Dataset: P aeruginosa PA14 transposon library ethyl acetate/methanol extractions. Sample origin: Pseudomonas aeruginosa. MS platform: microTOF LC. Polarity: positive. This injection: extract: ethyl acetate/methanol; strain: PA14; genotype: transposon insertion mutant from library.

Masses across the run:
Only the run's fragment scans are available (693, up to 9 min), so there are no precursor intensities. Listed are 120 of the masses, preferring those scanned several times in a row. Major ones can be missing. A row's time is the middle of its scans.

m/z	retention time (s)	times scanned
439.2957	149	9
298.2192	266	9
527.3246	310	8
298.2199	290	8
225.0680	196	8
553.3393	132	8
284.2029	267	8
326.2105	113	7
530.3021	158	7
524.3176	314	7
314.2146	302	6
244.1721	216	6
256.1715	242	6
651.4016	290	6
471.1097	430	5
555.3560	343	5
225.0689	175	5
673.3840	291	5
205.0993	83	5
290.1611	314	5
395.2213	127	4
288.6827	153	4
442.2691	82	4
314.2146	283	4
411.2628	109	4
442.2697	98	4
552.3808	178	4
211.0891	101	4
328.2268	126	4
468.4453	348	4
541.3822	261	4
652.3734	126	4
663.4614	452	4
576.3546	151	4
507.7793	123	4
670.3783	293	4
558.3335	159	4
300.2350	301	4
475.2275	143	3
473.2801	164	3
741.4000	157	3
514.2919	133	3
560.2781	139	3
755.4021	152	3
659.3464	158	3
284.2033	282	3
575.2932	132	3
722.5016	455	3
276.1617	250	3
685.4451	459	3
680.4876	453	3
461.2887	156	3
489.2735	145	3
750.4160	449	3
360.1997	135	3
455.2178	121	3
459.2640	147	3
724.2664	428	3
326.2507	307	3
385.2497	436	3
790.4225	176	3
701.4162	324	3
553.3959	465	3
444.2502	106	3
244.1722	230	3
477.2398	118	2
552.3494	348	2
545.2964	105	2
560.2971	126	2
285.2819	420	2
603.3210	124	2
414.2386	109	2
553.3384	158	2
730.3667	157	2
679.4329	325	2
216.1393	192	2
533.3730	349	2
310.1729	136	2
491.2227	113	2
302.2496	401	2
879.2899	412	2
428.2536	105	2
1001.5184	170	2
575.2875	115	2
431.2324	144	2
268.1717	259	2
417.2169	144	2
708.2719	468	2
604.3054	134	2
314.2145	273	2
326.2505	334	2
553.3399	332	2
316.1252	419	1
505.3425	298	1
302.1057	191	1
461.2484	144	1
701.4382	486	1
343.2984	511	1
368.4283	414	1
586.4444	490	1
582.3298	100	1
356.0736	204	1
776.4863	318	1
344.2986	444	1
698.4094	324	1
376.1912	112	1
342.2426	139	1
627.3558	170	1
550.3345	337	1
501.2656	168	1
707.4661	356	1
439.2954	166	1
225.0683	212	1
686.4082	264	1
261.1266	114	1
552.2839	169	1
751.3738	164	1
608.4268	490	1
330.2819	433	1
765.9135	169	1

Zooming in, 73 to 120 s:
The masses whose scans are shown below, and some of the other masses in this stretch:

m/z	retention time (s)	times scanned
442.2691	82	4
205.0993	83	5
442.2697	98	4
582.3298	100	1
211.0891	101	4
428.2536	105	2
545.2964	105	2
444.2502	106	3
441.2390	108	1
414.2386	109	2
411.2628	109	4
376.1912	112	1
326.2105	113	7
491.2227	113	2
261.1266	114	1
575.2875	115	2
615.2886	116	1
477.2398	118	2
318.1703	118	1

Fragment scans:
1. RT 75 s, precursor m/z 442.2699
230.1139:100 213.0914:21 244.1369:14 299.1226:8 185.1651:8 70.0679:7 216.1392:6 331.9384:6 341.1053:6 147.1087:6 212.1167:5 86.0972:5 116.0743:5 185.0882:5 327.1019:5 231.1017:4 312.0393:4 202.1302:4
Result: Ion C20H36N5O6+, likely [M+H]+ of C20H35N5O6; structure open. A better scan would help confirm this. Confidence 0.72.
Peak assignments:
- 299.1226: C13H19N2O6+
- 231.1017: C14H15O3+
- 230.1139: C9H16N3O4+
- 216.1392: C14H18NO+
- 213.0914: C14H13O2+
- 212.1167: C13H14N3+
- 202.1302: C7H16N5O2+
- 185.1651: C10H21N2O+
- 86.0972: C5H12N+

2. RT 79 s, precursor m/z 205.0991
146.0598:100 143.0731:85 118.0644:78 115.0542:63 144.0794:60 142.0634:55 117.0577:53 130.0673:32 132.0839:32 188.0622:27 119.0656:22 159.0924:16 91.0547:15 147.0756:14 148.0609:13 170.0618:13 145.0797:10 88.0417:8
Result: Ion C11H13N2O2+, likely [M+H]+ of C11H12N2O2; structure open. Confidence 0.84. Class: Indoles and derivatives.
Chance of each structure for C11H12N2O2 [M+H]+:
- 0.15 Tryptophan, NC(Cc1c[nH]c2ccccc12)C(=O)O
- 0.85 other
Peak assignments:
- 170.0618: C11H8NO+ loss of H2O + NH3
- 159.0924: C10H11N2+ loss of CH2O2
- 146.0598: C9H8NO+ loss of C2H5NO
- 144.0794: C10H10N+ loss of CH3NO2
- 142.0634: C10H8N+ loss of CH5NO2
- 118.0644: C8H8N+ loss of C3H5NO2
- 115.0542: C9H7+ loss of C2H6N2O2
- 91.0547: C7H7+

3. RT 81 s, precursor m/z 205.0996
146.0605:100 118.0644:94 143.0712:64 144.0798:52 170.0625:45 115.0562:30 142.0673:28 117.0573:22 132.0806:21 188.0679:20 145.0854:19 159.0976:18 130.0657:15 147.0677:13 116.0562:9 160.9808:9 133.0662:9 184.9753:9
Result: Likely Tryptophan, NC(Cc1c[nH]c2ccccc12)C(=O)O (C11H12N2O2, [M+H]+). Confidence 0.70. Class: Indoles and derivatives.
Chance of each structure for C11H12N2O2 [M+H]+:
- 0.70 Tryptophan, NC(Cc1c[nH]c2ccccc12)C(=O)O
- 0.30 other
Peak assignments:
- 146.0605: C9H8NO+ loss of C2H5NO
- 144.0798: C10H10N+ loss of CH3NO2
- 133.0662: C9H9O+ loss of C2H4N2O
- 132.0806: C9H10N+ (piece *Cc1c[nH]c2ccccc12)
- 130.0657: C9H8N+ indolylmethyl (quinolinium)
- 118.0644: C8H8N+ (piece *c1c[nH]c2ccccc12)

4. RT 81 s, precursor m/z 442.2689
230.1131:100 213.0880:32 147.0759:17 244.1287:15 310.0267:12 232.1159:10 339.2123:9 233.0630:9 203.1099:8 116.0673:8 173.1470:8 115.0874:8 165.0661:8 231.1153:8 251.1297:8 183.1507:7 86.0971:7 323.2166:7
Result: Ion formula probably C20H36N5O6+. A better scan would help confirm this. Confidence 0.66.
Peak assignments:
- 323.2166: C14H31N2O6+
- 251.1297: C14H19O4+
- 244.1287: C10H18N3O4+
- 230.1131: C9H16N3O4+
- 213.0880: C9H13N2O4+
- 183.1507: C10H19N2O+
- 165.0661: C8H9N2O2+
- 147.0759: C5H11N2O3+
- 115.0874: C5H11N2O+
- 86.0971: C5H12N+

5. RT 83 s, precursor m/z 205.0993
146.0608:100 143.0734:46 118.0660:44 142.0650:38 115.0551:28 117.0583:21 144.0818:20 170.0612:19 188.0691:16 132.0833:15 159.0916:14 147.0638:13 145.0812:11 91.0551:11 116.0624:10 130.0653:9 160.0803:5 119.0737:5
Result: Likely Tryptophan, NC(Cc1c[nH]c2ccccc12)C(=O)O (C11H12N2O2, [M+H]+). Confidence 0.71. Class: Indoles and derivatives.
Chance of each structure for C11H12N2O2 [M+H]+:
- 0.71 Tryptophan, NC(Cc1c[nH]c2ccccc12)C(=O)O
- 0.29 other
Peak assignments:
- 188.0691: C11H10NO2+ loss of NH3
- 170.0612: C11H8NO+ loss of H2O + NH3
- 159.0916: C10H11N2+ tryptophan immonium
- 146.0608: C9H8NO+ loss of C2H5NO
- 144.0818: C10H10N+ loss of CH3NO2
- 142.0650: C10H8N+ loss of CH5NO2
- 130.0653: C9H8N+ indolylmethyl (quinolinium)
- 118.0660: C8H8N+ (piece *c1c[nH]c2ccccc12)
- 115.0551: C9H7+ loss of C2H6N2O2
- 91.0551: C7H7+

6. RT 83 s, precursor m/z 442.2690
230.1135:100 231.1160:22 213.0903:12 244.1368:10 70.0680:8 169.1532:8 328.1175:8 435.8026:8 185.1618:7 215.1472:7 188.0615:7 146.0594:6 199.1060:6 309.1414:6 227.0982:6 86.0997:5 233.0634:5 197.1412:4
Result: Ion formula probably C20H36N5O6+. A better scan would help confirm this. Confidence 0.51.
Peak assignments:
- 309.1414: C15H21N2O5+
- 230.1135: C9H16N3O4+
- 227.0982: C5H15N4O6+
- 213.0903: C14H13O2+
- 146.0594: C9H8NO+

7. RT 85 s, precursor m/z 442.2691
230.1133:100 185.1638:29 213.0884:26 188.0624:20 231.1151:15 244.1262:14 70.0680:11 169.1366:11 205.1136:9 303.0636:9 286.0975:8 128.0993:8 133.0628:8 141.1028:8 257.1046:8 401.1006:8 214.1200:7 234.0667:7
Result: Ion formula probably C20H36N5O6+. A better scan would help confirm this. Confidence 0.53.
Peak assignments:
- 257.1046: C12H17O6+
- 244.1262: C5H18N5O6+
- 234.0667: C14H8N3O+
- 230.1133: C9H16N3O4+
- 213.0884: C9H13N2O4+
- 185.1638: C10H21N2O+
- 141.1028: C7H13N2O+

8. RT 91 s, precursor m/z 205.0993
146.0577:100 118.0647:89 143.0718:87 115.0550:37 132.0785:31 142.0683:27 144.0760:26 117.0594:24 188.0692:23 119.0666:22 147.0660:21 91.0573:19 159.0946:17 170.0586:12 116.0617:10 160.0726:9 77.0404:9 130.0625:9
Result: Ion C11H13N2O2+, likely [M+H]+ of C11H12N2O2; structure open. Confidence 0.83. Class: Indoles and derivatives.
Chance of each structure for C11H12N2O2 [M+H]+:
- 0.15 Tryptophan, NC(Cc1c[nH]c2ccccc12)C(=O)O
- 0.85 other
Peak assignments:
- 188.0692: C11H10NO2+ loss of NH3
- 170.0586: C11H8NO+ loss of H2O + NH3
- 118.0647: C8H8N+ loss of C3H5NO2
- 115.0550: C9H7+ loss of C2H6N2O2
- 77.0404: C6H5+

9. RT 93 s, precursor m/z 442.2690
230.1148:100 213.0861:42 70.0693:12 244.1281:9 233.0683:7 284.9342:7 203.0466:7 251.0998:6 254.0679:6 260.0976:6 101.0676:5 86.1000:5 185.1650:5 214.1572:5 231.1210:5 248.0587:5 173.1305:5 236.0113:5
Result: Ion formula probably C20H36N5O6+. A better scan would help confirm this. Confidence 0.68.
Peak assignments:
- 260.0976: C8H14N5O5+
- 254.0679: C11H12NO6+
- 244.1281: C10H18N3O4+
- 213.0861: C9H13N2O4+
- 203.0466: C10H7N2O3+
- 185.1650: C10H21N2O+

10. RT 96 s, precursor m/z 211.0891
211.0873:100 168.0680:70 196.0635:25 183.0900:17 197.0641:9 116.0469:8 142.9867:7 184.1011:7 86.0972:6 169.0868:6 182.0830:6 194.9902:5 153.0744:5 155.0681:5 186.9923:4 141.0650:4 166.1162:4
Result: Ion formula probably C13H11N2O+. A better scan would help confirm this. Confidence 0.57.
Chance of each structure:
- 0.33 Pyocyanin, C[n+]1c2ccccc2nc2c([O-])cccc21 as [M+H]+
- 0.04 C[n+]1c2ccccc2nc2cc(O)ccc21 as [M]+
- 0.63 other
Peak assignments:
- 211.0873: C13H11N2O+ precursor
- 183.0900: C12H11N2+ loss of CO

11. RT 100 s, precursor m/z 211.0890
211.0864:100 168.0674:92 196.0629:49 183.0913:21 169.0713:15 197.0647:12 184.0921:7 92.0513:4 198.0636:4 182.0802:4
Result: Likely Pyocyanin, C[n+]1c2ccccc2nc2c([O-])cccc21 (C13H10N2O, [M+H]+). Confidence 0.89. Class: Diazanaphthalenes.
Chance of each structure for C13H10N2O [M+H]+:
- 0.89 Pyocyanin, C[n+]1c2ccccc2nc2c([O-])cccc21
- 0.11 other
Peak assignments:
- 211.0864: C13H11N2O+ precursor
- 183.0913: C12H11N2+ loss of CO
- 92.0513: C6H6N+

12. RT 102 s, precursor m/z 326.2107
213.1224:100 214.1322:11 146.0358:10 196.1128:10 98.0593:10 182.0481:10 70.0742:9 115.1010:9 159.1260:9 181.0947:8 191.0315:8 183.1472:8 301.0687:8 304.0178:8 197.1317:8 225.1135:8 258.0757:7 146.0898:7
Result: Ion C16H28N3O4+, likely [M+H]+ of C16H27N3O4; structure open. A better scan would help confirm this. Confidence 0.76.
Chance of each structure for C16H27N3O4 [M+H]+:
- 0.25 Ile-Pro-Pro, CCC(C)C(N)C(=O)N1CCCC1C(=O)N1CCCC1C(=O)O
- 0.22 Leu-Pro-Pro, CC(C)CC(N)C(=O)N1CCCC1C(=O)N1CCCC1C(=O)O
- 0.03 Pro-Ile-Pro, CCC(C)C(NC(=O)C1CCCN1)C(=O)N1CCCC1C(=O)O
- 0.50 other
Peak assignments:
- 225.1135: C12H17O4+
- 214.1322: C13H16N3+
- 213.1224: C10H17N2O3+
- 197.1317: C15H17+
- 196.1128: C14H14N+
- 183.1472: C10H19N2O+
- 146.0358: C7H4N3O+
- 98.0593: C5H8NO+

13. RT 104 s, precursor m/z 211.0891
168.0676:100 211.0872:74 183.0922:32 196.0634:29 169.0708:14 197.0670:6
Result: Likely Pyocyanin, C[n+]1c2ccccc2nc2c([O-])cccc21 (C13H10N2O, [M+H]+). Confidence 0.88. Class: Diazanaphthalenes.
Chance of each structure for C13H10N2O [M+H]+:
- 0.88 Pyocyanin, C[n+]1c2ccccc2nc2c([O-])cccc21
- 0.12 other
Peak assignments:
- 211.0872: C13H11N2O+ precursor
- 183.0922: C12H11N2+ loss of CO

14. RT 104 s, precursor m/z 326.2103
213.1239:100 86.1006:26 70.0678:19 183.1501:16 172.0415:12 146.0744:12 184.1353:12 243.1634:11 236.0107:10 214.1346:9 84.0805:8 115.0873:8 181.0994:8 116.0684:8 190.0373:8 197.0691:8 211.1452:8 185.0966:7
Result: Ion formula probably C16H28N3O4+. Confidence 0.58.
Chance of each structure for C16H27N3O4 [M+H]+:
- 0.32 Ile-Pro-Pro, CCC(C)C(N)C(=O)N1CCCC1C(=O)N1CCCC1C(=O)O
- 0.20 Leu-Pro-Pro, CC(C)CC(N)C(=O)N1CCCC1C(=O)N1CCCC1C(=O)O
- 0.48 other
Peak assignments:
- 214.1346: C13H16N3+
- 213.1239: C10H17N2O3+
- 211.1452: C11H19N2O2+
- 185.0966: C13H13O+
- 184.1353: C10H18NO2+
- 183.1501: C10H19N2O+
- 181.0994: C14H13+
- 115.0873: C5H11N2O+
- 84.0805: C5H10N+

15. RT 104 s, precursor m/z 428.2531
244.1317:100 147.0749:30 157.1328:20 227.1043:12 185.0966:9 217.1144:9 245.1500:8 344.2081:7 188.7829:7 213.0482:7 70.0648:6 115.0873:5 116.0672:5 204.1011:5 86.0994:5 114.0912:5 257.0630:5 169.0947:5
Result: Ion C19H34N5O6+, likely [M+H]+ of C19H33N5O6; structure open. A better scan would help confirm this. Confidence 0.90.
Chance of each structure for C19H33N5O6 [M+H]+:
- 0.11 CCC(C)C(NC(=O)C(C)N)C(=O)N1CCCC1C(=O)NC(CCC(N)=O)C(=O)O (in silico)
- 0.07 CC(C)CC(NC(=O)C(C)N)C(=O)N1CCCC1C(=O)NC(CCC(N)=O)C(=O)O (in silico)
- 0.82 other
Peak assignments:
- 245.1500: C11H21N2O4+
- 244.1317: C10H18N3O4+
- 204.1011: C12H14NO2+
- 185.0966: C13H13O+
- 157.1328: C8H17N2O+
- 115.0873: C5H11N2O+
- 114.0912: C6H12NO+
- 70.0648: C4H8N+

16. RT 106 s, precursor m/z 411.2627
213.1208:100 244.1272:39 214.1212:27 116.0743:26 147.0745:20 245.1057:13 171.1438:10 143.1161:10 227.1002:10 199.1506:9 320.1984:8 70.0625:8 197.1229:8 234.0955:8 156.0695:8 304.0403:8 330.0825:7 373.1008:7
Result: Tentatively CC(C)C(N)C(=O)NC(C(=O)N1CCCC1C(=O)N1CCCC1C(=O)O)C(C)C or a related isomer (C20H34N4O5, [M+H]+). Confidence 0.65.
Peak assignments:
- 320.1984: C17H26N3O3+ loss of C3H9NO2
- 244.1272: C10H18N3O4+
- 227.1002: C10H15N2O4+
- 197.1229: C5H17N4O4+
- 147.0745: C5H11N2O3+
- 143.1161: C7H15N2O+

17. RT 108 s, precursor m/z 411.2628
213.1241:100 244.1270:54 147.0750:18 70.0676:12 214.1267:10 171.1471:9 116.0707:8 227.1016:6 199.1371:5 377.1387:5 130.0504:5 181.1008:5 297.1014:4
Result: Likely CC(C)C(N)C(=O)NC(C(=O)N1CCCC1C(=O)N1CCCC1C(=O)O)C(C)C or a close isomer (C20H34N4O5, [M+H]+). Confidence 0.70. Class: Polypeptides.
Peak assignments:
- 244.1270: C10H18N3O4+
- 227.1016: C10H15N2O4+
- 213.1241: C10H17N2O3+
- 181.1008: C14H13+
- 147.0750: C5H11N2O3+
- 130.0504: C5H8NO3+
- 116.0707: C5H10NO2+

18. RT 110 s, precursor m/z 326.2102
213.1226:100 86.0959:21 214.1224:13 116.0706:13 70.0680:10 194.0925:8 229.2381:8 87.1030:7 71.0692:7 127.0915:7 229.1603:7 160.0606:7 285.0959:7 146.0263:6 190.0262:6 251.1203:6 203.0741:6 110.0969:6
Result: Ion formula probably C16H28N3O4+. Confidence 0.58.
Chance of each structure for C16H27N3O4 [M+H]+:
- 0.38 Ile-Pro-Pro, CCC(C)C(N)C(=O)N1CCCC1C(=O)N1CCCC1C(=O)O
- 0.13 Leu-Pro-Pro, CC(C)CC(N)C(=O)N1CCCC1C(=O)N1CCCC1C(=O)O
- 0.49 other
Peak assignments:
- 214.1224: C14H16NO+
- 213.1226: C10H17N2O3+
- 194.0925: C9H12N3O2+
- 160.0606: C6H10NO4+
- 116.0706: C5H10NO2+
- 110.0969: C7H12N+
- 86.0959: C5H12N+

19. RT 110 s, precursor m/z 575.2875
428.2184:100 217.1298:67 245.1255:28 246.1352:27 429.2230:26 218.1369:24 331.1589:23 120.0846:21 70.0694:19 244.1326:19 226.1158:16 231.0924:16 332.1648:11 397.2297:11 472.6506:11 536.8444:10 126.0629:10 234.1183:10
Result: Tentatively NC(=O)CCC(NC(=O)C1CCCN1C(=O)C1CCCN1C(=O)C(N)Cc1ccccc1)C(=O)NC(CO)C(=O)O or a related isomer (C27H38N6O8, [M+H]+). Confidence 0.66. Class: Polypeptides. A better scan would help confirm this.
Peak assignments:
- 244.1326: C15H18NO2+
- 234.1183: C7H16N5O4+
- 226.1158: C5H16N5O5+
- 217.1298: C8H17N4O3+

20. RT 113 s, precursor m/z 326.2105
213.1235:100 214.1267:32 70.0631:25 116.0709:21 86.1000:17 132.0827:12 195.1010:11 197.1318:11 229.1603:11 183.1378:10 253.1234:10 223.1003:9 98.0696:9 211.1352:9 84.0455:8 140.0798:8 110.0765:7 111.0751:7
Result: Ion C16H28N3O4+, likely [M+H]+ of C16H27N3O4; structure open. A better scan would help confirm this. Confidence 0.78.
Chance of each structure for C16H27N3O4 [M+H]+:
- 0.29 Ile-Pro-Pro, CCC(C)C(N)C(=O)N1CCCC1C(=O)N1CCCC1C(=O)O
- 0.28 Leu-Pro-Pro, CC(C)CC(N)C(=O)N1CCCC1C(=O)N1CCCC1C(=O)O
- 0.43 other
Peak assignments:
- 213.1235: C10H17N2O3+
- 197.1318: C15H17+
- 195.1010: C11H15O3+
- 183.1378: C11H19O2+
- 116.0709: C5H10NO2+
- 98.0696: C4H8N3+
- 84.0455: C4H6NO+

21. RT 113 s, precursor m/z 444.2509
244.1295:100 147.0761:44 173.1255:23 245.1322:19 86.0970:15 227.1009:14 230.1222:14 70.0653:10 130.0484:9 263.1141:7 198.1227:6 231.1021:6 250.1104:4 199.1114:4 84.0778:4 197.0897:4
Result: Ion formula probably C19H34N5O7+. A better scan would help confirm this. Confidence 0.64.
Peak assignments:
- 263.1141: C11H19O7+
- 244.1295: C10H18N3O4+
- 231.1021: C14H15O3+
- 230.1222: C8H16N5O3+
- 199.1114: C14H15O+
- 198.1227: C9H16N3O2+
- 147.0761: C5H11N2O3+
- 86.0970: C5H12N+
- 70.0653: C4H8N+

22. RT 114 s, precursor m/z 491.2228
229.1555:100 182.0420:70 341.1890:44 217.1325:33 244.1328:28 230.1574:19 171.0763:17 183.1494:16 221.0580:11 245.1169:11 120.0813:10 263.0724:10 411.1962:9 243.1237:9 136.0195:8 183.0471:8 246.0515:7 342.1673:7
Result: Ion C20H35N4O8S+, likely [M+H]+ of C20H34N4O8S; structure open. Confidence 0.92. Class: Polypeptides. A better scan would help confirm this.
Peak assignments:
- 245.1169: C15H17O3+
- 244.1328: C15H18NO2+
- 229.1555: C11H21N2O3+
- 217.1325: C13H17N2O+
- 183.1494: C10H19N2O+
- 171.0763: C7H11N2O3+
- 120.0813: C8H10N+

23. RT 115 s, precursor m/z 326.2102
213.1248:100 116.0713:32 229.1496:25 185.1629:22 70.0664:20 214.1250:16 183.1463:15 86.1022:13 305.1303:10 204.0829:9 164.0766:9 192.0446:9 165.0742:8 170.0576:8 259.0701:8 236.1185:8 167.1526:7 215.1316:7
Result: Ion C16H28N3O4+, likely [M+H]+ of C16H27N3O4; structure open. A better scan would help confirm this. Confidence 0.82.
Chance of each structure for C16H27N3O4 [M+H]+:
- 0.26 Ile-Pro-Pro, CCC(C)C(N)C(=O)N1CCCC1C(=O)N1CCCC1C(=O)O
- 0.23 Leu-Pro-Pro, CC(C)CC(N)C(=O)N1CCCC1C(=O)N1CCCC1C(=O)O
- 0.04 Pro-Ile-Pro, CCC(C)C(NC(=O)C1CCCN1)C(=O)N1CCCC1C(=O)O
- 0.47 other
Peak assignments:
- 214.1250: C14H16NO+
- 185.1629: C10H21N2O+
- 167.1526: C10H19N2+
- 116.0713: C5H10NO2+
- 70.0664: C4H8N+

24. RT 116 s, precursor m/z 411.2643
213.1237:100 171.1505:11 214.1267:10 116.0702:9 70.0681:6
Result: Likely CC(C)C(N)C(=O)NC(C(=O)N1CCCC1C(=O)N1CCCC1C(=O)O)C(C)C or a close isomer (C20H34N4O5, [M+H]+). Confidence 0.78. Class: Polypeptides.
Peak assignments:
- 213.1237: C10H17N2O3+
- 171.1505: C9H19N2O+
- 116.0702: C5H10NO2+

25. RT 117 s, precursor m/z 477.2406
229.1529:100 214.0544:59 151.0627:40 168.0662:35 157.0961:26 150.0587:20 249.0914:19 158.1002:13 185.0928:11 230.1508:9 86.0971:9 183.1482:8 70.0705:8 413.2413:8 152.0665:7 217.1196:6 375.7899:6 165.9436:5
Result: Ion C20H37N4O7S+, likely [M+H]+ of C20H36N4O7S; structure open. Confidence 0.83.
Peak assignments:
- 230.1508: C10H20N3O3+
- 229.1529: C11H21N2O3+
- 217.1196: C9H17N2O4+
- 214.0544: C9H12NO3S+
- 185.0928: C8H13N2O3+
- 183.1482: C10H19N2O+
- 168.0662: C8H10NO3+
- 165.9436: C2NO6S+
- 157.0961: C7H13N2O2+
- 150.0587: C5H12NO2S+
- 86.0971: C5H12N+

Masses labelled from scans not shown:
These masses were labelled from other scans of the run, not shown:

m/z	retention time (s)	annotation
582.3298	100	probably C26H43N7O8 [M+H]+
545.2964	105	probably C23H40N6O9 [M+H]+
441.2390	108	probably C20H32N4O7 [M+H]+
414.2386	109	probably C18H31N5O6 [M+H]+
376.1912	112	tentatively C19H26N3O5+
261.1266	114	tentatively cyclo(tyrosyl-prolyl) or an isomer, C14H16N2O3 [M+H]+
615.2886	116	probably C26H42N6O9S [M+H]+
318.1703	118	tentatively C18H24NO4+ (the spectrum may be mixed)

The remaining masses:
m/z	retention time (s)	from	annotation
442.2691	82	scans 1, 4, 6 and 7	probably C20H35N5O6 [M+H]+
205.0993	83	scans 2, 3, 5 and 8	likely Tryptophan, C11H12N2O2 [M+H]+
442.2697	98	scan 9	tentatively C20H36N5O6+
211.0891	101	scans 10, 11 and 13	likely Pyocyanin, C13H10N2O [M+H]+
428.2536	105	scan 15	probably C19H33N5O6 [M+H]+
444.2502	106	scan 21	tentatively C19H34N5O7+
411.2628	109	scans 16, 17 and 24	likely CC(C)C(N)C(=O)NC(C(=O)N1CCCC1C(=O)N1CCCC1C(=O)O)C(C)C or an isomer, C20H34N4O5 [M+H]+
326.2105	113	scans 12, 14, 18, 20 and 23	probably C16H27N3O4 [M+H]+
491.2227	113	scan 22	probably C20H34N4O8S [M+H]+
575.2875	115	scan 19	tentatively NC(=O)CCC(NC(=O)C1CCCN1C(=O)C1CCCN1C(=O)C(N)Cc1ccccc1)C(=O)NC(CO)C(=O)O or an isomer, C27H38N6O8 [M+H]+
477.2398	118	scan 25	probably C20H36N4O7S [M+H]+